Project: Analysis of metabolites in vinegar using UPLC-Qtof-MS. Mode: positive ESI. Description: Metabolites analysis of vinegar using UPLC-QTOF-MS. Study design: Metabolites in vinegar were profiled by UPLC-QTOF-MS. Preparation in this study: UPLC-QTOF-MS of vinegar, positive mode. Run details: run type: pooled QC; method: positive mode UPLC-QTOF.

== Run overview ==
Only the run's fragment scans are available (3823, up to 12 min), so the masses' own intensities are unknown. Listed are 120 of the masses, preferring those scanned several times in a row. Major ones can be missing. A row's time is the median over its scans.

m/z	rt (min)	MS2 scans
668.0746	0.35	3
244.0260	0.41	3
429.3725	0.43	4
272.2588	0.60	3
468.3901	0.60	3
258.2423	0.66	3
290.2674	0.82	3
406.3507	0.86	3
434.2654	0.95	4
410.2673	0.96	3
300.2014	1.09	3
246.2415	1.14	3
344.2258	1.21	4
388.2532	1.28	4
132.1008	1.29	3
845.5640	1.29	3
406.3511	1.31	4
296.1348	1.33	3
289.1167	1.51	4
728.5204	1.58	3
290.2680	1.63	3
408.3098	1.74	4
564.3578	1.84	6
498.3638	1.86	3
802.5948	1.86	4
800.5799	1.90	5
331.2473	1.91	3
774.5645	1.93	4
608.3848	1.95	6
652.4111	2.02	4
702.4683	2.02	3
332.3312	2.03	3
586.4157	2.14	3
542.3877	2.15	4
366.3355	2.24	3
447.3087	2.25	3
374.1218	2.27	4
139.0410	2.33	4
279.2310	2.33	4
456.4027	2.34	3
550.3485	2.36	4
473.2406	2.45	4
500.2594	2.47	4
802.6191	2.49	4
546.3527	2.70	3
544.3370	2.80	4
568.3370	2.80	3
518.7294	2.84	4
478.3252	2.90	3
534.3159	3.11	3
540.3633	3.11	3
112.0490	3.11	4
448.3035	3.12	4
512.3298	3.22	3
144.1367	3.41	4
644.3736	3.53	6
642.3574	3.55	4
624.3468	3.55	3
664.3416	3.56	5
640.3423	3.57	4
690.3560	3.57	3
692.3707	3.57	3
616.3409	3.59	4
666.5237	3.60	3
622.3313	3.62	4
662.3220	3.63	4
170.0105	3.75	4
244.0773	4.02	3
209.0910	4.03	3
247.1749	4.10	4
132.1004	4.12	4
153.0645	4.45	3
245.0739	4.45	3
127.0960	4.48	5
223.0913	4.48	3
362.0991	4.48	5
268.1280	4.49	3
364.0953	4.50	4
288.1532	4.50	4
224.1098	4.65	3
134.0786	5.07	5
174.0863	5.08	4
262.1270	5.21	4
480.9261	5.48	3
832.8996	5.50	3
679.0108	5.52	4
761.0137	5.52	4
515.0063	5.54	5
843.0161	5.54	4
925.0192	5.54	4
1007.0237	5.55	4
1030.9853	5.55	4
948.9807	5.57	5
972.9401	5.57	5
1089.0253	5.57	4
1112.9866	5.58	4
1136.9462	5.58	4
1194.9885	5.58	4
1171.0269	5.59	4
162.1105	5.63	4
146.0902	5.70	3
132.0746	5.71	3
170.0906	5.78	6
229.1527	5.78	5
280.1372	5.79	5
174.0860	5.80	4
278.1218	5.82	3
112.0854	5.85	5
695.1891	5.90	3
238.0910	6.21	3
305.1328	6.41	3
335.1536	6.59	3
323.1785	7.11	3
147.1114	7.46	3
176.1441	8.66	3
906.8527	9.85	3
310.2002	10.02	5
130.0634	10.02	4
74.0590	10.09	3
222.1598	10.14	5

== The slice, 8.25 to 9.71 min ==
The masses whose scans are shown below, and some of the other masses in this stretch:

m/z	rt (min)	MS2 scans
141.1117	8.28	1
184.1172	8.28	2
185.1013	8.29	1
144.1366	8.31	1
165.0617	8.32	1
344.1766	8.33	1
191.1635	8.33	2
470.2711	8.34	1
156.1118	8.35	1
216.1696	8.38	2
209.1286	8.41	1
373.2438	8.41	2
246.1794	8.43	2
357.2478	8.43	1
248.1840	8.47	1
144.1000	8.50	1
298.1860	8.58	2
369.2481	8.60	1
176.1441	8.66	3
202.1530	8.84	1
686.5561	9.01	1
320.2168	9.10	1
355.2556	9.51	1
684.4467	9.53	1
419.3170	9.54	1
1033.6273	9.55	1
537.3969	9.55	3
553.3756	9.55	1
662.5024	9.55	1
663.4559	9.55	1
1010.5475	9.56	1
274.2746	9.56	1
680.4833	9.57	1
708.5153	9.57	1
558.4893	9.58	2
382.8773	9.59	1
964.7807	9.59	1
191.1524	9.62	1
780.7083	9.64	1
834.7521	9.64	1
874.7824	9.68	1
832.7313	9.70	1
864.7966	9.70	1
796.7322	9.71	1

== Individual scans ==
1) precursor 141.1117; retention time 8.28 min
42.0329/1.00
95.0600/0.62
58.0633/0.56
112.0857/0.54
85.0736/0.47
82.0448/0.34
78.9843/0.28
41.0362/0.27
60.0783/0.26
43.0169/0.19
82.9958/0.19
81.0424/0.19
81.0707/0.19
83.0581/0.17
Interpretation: [M+H]+ of C6H12N4; best candidate, uncertain: Methenamine, C1N2CN3CN1CN(C2)C3. Estimated probability 0.56.
Candidates for C6H12N4 [M+H]+, with the chance of each: Methenamine, C1N2CN3CN1CN(C2)C3: 0.56; other: 0.44
Peaks: 112.0857 C5H10N3+ (loss of CH3N); 95.0600 C5H7N2+ (loss of CH6N2); 83.0581 C4H7N2+ (loss of C2H6N2); 81.0424 C4H5N2+ (loss of C2H8N2); 58.0633 C3H8N+ (loss of C3H5N3); 42.0329 C2H4N+ (loss of C4H9N3)

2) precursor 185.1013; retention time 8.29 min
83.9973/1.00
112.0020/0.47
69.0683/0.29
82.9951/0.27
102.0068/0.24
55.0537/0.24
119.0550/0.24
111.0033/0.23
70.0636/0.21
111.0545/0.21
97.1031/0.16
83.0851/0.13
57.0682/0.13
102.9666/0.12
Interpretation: Low-mass fragments fit 70.0636 C4H8N+, 69.0683 C5H9+, 57.0682 C4H9+. Possible markers: 70.0636 (proline immonium). Formula: undetermined. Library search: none.

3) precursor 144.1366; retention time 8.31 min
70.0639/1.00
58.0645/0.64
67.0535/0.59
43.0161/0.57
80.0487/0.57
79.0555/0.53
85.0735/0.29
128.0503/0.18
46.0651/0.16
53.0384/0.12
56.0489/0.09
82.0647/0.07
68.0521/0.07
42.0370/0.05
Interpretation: C8H18NO+; most likely C8H17NO as [M+H]+. No structure assigned. Estimated probability 0.71.
Peaks: 82.0647 C5H8N+; 79.0555 C6H7+; 70.0639 C4H8N+ (loss of C4H10O); 67.0535 C5H7+; 58.0645 C3H8N+ (loss of C5H10O); 56.0489 C3H6N+ (loss of C5H12O); 53.0384 C4H5+; 46.0651 C2H8N+ (loss of C6H10O); 43.0161 C2H3O+

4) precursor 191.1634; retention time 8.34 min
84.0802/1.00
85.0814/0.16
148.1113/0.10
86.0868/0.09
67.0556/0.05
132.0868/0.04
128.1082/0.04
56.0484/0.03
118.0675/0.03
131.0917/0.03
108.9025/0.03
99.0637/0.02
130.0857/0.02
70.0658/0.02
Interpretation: Formula: undetermined. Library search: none.

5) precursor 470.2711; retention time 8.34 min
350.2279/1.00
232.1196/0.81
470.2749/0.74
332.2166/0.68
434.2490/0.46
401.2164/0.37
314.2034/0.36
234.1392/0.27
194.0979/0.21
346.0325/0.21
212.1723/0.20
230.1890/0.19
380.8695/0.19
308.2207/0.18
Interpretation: Losses from the precursor: 2 H2O to 434.2490, C6H10O5 to 308.2207. Formula: undetermined. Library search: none.

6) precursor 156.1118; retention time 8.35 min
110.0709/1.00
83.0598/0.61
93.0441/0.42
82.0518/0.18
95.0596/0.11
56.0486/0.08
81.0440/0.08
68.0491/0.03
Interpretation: C7H14N3O+; most likely C7H13N3O as [M+H]+. No structure assigned. Estimated probability 0.85.
Peaks: 110.0709 C5H8N3+ (loss of C2H6O); 95.0596 C5H7N2+ (loss of C2H7NO); 93.0441 C5H5N2+; 83.0598 C4H7N2+ (loss of C3H7NO); 81.0440 C4H5N2+ (loss of C3H9NO); 56.0486 C3H6N+

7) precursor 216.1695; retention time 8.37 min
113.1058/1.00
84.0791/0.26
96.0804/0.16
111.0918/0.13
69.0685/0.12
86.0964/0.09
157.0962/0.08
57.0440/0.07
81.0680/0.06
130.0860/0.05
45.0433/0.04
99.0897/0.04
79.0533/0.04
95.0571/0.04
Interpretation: Best ion formula, uncertain: C10H22N3O2+. Estimated probability 0.50.
Peaks: 157.0962 C7H13N2O2+ (loss of C3H9N); 130.0860 C6H12NO2+ (loss of C4H10N2); 113.1058 C6H13N2+; 111.0918 C6H11N2+; 99.0897 C5H11N2+; 96.0804 C6H10N+; 86.0964 C5H12N+; 84.0791 C5H10N+; 81.0680 C6H9+; 69.0685 C5H9+; 57.0440 C2H5N2+

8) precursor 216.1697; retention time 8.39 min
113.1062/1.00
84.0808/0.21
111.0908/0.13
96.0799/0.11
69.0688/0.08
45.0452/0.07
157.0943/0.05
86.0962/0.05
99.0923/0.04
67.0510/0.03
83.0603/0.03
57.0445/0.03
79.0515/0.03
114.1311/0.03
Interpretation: Best ion formula, uncertain: C10H22N3O2+. Estimated probability 0.50.
Peaks: 157.0943 C7H13N2O2+ (loss of C3H9N); 113.1062 C6H13N2+; 111.0908 C6H11N2+; 99.0923 C5H11N2+; 96.0799 C6H10N+; 86.0962 C5H12N+; 84.0808 C5H10N+; 69.0688 C5H9+

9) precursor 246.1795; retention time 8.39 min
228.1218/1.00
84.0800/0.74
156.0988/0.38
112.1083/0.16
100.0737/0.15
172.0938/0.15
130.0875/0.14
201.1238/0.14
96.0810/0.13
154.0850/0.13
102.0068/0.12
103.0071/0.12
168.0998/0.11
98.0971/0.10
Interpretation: Ion formula C11H24N3O3+; adduct and structure open. This scan alone may not settle the call.

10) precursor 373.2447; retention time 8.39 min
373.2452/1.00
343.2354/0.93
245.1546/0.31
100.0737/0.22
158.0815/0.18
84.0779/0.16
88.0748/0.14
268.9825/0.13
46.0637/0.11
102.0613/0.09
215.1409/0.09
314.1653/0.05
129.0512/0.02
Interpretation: Losses from the precursor: CH2O to 343.2354. Low-mass fragments fit 88.0748 C4H10NO+, 46.0637 C2H8N+. Candidate ion formulas, none certain: C22H33N2O3+, score 0.28. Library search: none.

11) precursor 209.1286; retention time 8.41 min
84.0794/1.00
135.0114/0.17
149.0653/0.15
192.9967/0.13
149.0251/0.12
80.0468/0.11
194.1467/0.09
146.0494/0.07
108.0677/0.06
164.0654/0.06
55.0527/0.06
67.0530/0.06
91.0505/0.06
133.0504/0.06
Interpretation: Low-mass fragments fit 84.0794 C5H10N+, 55.0527 C4H7+. Possible markers: 84.0794 (lysine or pipecolate immonium). Candidate ion formulas, none certain: C11H17N2O2+, score 0.10. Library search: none.

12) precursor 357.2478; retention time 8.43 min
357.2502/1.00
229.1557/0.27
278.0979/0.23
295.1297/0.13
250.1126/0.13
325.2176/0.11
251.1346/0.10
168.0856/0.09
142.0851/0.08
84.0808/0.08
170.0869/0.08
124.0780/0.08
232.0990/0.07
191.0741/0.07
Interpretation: Low-mass fragments fit 84.0808 C5H10N+. Possible markers: 84.0808 (lysine or pipecolate immonium). Formula: undetermined. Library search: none.

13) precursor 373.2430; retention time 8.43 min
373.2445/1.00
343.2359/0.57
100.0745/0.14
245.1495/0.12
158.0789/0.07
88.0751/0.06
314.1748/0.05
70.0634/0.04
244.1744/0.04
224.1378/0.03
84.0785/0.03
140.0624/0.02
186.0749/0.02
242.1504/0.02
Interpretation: Losses from the precursor: CH2O to 343.2359. Low-mass fragments fit 88.0751 C4H10NO+, 84.0785 C5H10N+, 70.0634 C4H8N+. Formula: undetermined. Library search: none.

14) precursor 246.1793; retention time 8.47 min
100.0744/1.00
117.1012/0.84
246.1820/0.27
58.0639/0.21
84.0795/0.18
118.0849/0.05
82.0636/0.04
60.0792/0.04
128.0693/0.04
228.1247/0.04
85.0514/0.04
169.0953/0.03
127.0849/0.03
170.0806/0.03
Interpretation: Ion formula C11H24N3O3+; adduct and structure open. Estimated probability 1.00.
Candidates for C11H24N3O3 [M]+, with the chance of each: C[N+](C)(C)CC(=O)NCCCCC(N)C(=O)O: 0.22; C[N+](C)(C)CC(=O)NC(CCCCN)C(=O)O (in silico): 0.12; other: 0.66
Peaks: 246.1820 C11H24N3O3+ precursor; 118.0849 C5H12NO2+; 117.1012 C5H13N2O+; 100.0744 C5H10NO+; 84.0795 C5H10N+; 82.0636 C5H8N+; 60.0792 C3H10N+; 58.0639 C3H8N+

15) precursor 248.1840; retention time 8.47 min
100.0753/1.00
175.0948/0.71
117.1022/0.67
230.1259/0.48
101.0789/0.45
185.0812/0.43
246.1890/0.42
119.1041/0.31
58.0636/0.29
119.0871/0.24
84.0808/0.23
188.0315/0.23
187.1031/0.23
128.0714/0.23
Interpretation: Low-mass fragments fit 119.1041 C6H15O2+, 84.0808 C5H10N+, 58.0636 C3H8N+. Possible markers: 84.0808 (lysine or pipecolate immonium). Formula: undetermined. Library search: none.

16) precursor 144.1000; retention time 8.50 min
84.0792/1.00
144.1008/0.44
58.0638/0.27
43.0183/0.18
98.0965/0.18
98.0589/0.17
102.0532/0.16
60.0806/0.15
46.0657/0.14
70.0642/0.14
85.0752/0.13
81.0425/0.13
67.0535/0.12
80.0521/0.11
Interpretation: Ion formula C7H14NO2+; adduct and structure open. Estimated probability 0.96.
Peaks: 144.1008 C7H14NO2+ precursor; 102.0532 C4H8NO2+ (loss of C3H6); 98.0965 C6H12N+ (loss of CH2O2); 98.0589 C5H8NO+ (loss of C2H6O); 84.0792 C5H10N+ (loss of C2H4O2); 70.0642 C4H8N+ (loss of C3H6O2); 67.0535 C5H7+ (loss of C2H7NO2); 60.0806 C3H10N+ (loss of C4H4O2); 58.0638 C3H8N+ (loss of C4H6O2); 46.0657 C2H8N+ (loss of C5H6O2); 43.0183 C2H3O+

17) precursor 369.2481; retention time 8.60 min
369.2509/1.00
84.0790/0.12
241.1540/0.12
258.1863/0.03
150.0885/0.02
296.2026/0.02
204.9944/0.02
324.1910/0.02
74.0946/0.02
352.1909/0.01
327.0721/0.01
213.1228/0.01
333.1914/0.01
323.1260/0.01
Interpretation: Losses from the precursor: C2H7N to 324.1910. Low-mass fragments fit 84.0790 C5H10N+, 74.0946 C4H12N+. Possible markers: 84.0790 (lysine or pipecolate immonium). Candidate ion formulas, none certain: C16H38N2O5P+, score 0.26; C18H33N4O4+, score 0.08. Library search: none.

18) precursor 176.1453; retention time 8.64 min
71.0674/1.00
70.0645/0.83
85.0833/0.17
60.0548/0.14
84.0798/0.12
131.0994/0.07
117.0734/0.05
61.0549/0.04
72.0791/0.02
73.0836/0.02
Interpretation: Losses from the precursor: C3H9NO2 to 85.0833. Formula: undetermined. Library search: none.

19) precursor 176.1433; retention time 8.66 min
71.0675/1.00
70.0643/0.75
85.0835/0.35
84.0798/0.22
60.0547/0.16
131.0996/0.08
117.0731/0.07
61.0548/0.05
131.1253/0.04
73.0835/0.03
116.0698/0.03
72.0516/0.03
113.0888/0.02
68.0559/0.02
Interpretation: Low-mass fragments fit 84.0798 C5H10N+, 70.0643 C4H8N+. Possible markers: 84.0798 (lysine or pipecolate immonium), 70.0643 (proline immonium). Formula: undetermined. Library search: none.

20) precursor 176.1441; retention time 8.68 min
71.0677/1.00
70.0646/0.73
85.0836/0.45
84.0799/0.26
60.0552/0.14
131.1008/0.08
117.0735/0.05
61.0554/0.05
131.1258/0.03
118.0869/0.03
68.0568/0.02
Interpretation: Low-mass fragments fit 84.0799 C5H10N+, 70.0646 C4H8N+. Possible markers: 84.0799 (lysine or pipecolate immonium), 70.0646 (proline immonium). Formula: undetermined. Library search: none.

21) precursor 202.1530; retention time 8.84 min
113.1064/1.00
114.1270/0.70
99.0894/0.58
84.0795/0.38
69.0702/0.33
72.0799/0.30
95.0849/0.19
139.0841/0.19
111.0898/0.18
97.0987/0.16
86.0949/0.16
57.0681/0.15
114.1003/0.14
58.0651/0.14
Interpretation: Losses from the precursor: C3H9NO2 to 111.0898. Low-mass fragments fit 114.1270 C7H16N+, 114.1003 C5H12N3+, 113.1064 C6H13N2+, 99.0894 C5H11N2+, 97.0987 C7H13+, 86.0949 C5H12N+, 84.0795 C5H10N+, 72.0799 C4H10N+, 69.0702 C5H9+, 58.0651 C3H8N+, 57.0681 C4H9+. Possible markers: 86.0949 (leucine or isoleucine immonium), 84.0795 (lysine or pipecolate immonium). Candidate ion formulas, none certain: C9H20N3O2+, score 0.22. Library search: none.

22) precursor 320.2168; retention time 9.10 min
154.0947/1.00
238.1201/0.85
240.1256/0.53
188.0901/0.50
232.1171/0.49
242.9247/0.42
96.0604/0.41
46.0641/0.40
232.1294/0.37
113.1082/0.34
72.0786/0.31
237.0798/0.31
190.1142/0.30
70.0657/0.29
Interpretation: Low-mass fragments fit 113.1082 C6H13N2+, 72.0786 C4H10N+, 70.0657 C4H8N+, 46.0641 C2H8N+. Possible markers: 70.0657 (proline immonium). Formula: undetermined. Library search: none.

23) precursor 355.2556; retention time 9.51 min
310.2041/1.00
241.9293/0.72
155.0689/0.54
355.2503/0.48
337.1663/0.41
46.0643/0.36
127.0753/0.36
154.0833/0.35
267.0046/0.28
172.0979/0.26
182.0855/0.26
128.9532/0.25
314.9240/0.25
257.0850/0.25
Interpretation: Low-mass fragments fit 46.0643 C2H8N+. Formula: undetermined. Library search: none.

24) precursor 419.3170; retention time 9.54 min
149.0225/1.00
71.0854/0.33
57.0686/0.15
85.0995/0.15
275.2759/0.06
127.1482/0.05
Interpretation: Low-mass fragments fit 127.1482 C9H19+, 85.0995 C6H13+, 71.0854 C5H11+, 57.0686 C4H9+. Candidate ion formulas, none certain: C26H43O4+, score 0.19. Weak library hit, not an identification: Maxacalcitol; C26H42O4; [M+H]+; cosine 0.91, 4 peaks.

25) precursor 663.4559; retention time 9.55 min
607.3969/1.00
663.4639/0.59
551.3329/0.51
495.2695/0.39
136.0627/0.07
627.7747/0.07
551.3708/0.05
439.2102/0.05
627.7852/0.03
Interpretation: Losses from the precursor: C4H8 to 607.3969. Candidate ion formulas, none certain: C35H68O9P+, score 0.24. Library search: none.

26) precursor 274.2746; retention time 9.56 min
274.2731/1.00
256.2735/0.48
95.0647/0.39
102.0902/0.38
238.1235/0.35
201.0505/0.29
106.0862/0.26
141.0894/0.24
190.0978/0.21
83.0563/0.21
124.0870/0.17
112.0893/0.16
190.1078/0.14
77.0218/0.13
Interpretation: Low-mass fragments fit 106.0862 C4H12NO2+. Formula: undetermined. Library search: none.

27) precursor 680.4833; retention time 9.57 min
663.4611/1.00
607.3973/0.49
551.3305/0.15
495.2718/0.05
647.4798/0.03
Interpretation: Losses from the precursor: NH3 to 663.4611. Candidate ion formulas, none certain: C42H66NO6+, score 0.18. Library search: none.

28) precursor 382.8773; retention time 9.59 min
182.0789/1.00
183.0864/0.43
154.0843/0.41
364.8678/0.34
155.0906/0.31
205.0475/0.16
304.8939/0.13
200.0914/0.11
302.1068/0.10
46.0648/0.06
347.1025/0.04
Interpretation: Losses from the precursor: H2O to 364.8678. Low-mass fragments fit 46.0648 C2H8N+. Formula: undetermined. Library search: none.

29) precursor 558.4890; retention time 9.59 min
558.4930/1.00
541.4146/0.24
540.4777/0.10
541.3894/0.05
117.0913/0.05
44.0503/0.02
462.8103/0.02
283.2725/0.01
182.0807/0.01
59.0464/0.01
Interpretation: Losses from the precursor: H2O to 540.4777. Low-mass fragments fit 44.0503 C2H6N+. Formula: undetermined. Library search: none.

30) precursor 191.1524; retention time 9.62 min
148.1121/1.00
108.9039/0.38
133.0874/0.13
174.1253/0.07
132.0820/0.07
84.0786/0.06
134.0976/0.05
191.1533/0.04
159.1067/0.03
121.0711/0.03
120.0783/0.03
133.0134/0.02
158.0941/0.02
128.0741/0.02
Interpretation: C12H19N2+; most likely C12H18N2 as [M+H]+. No structure assigned. Estimated probability 0.70.
Peaks: 191.1533 C12H19N2+ precursor; 174.1253 C12H16N+ (loss of NH3); 148.1121 C10H14N+ (loss of C2H5N); 84.0786 C5H10N+

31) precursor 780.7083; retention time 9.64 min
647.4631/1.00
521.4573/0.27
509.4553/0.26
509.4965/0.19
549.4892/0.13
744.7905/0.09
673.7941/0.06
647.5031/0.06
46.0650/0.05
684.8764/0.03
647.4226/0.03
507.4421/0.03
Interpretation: Best ion formula, uncertain: C48H94NO6+. Some main peaks are unassigned, so the spectrum may be mixed.

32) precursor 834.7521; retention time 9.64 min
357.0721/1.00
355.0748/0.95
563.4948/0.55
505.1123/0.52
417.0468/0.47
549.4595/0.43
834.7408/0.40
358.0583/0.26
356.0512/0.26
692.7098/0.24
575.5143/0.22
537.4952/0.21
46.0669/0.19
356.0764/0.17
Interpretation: Best ion formula, uncertain: C52H100NO6+.

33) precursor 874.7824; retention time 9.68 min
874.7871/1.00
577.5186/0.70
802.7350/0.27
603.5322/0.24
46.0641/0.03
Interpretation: Best ion formula, uncertain: C55H104NO6+. Estimated probability 0.88.
Peaks: 874.7871 C55H104NO6+ precursor; 802.7350 C55H96NO2+; 603.5322 C39H71O4+; 577.5186 C37H69O4+

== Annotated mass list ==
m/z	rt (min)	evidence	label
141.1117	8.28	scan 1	tentatively Methenamine, C6H12N4 [M+H]+, usually a lab contaminant
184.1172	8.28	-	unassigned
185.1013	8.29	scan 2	unassigned
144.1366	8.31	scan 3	probably C8H17NO [M+H]+
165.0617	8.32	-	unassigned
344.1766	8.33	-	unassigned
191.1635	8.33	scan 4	unassigned
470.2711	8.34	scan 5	unassigned
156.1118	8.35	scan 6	probably C7H13N3O [M+H]+
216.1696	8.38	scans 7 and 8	tentatively C10H22N3O2+
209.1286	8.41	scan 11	unassigned
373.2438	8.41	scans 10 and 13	unassigned
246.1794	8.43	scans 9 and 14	probably C11H24N3O3+
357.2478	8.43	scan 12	unassigned
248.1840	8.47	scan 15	unassigned
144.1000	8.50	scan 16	C7H14NO2+
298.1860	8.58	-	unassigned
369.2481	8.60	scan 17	unassigned
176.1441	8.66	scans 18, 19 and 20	unassigned
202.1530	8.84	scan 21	unassigned
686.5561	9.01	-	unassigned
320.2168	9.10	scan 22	unassigned
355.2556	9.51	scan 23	unassigned
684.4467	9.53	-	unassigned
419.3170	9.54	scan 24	unassigned
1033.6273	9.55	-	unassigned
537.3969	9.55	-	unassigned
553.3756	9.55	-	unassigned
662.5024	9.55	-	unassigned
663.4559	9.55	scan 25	unassigned
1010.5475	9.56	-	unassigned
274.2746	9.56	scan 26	unassigned
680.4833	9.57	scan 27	unassigned
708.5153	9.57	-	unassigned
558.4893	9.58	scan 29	unassigned
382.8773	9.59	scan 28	unassigned
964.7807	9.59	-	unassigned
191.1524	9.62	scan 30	probably C12H18N2 [M+H]+
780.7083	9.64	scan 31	tentatively C48H94NO6+ (the spectrum may be mixed)
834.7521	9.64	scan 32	tentatively C52H100NO6+
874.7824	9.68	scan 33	tentatively C55H104NO6+
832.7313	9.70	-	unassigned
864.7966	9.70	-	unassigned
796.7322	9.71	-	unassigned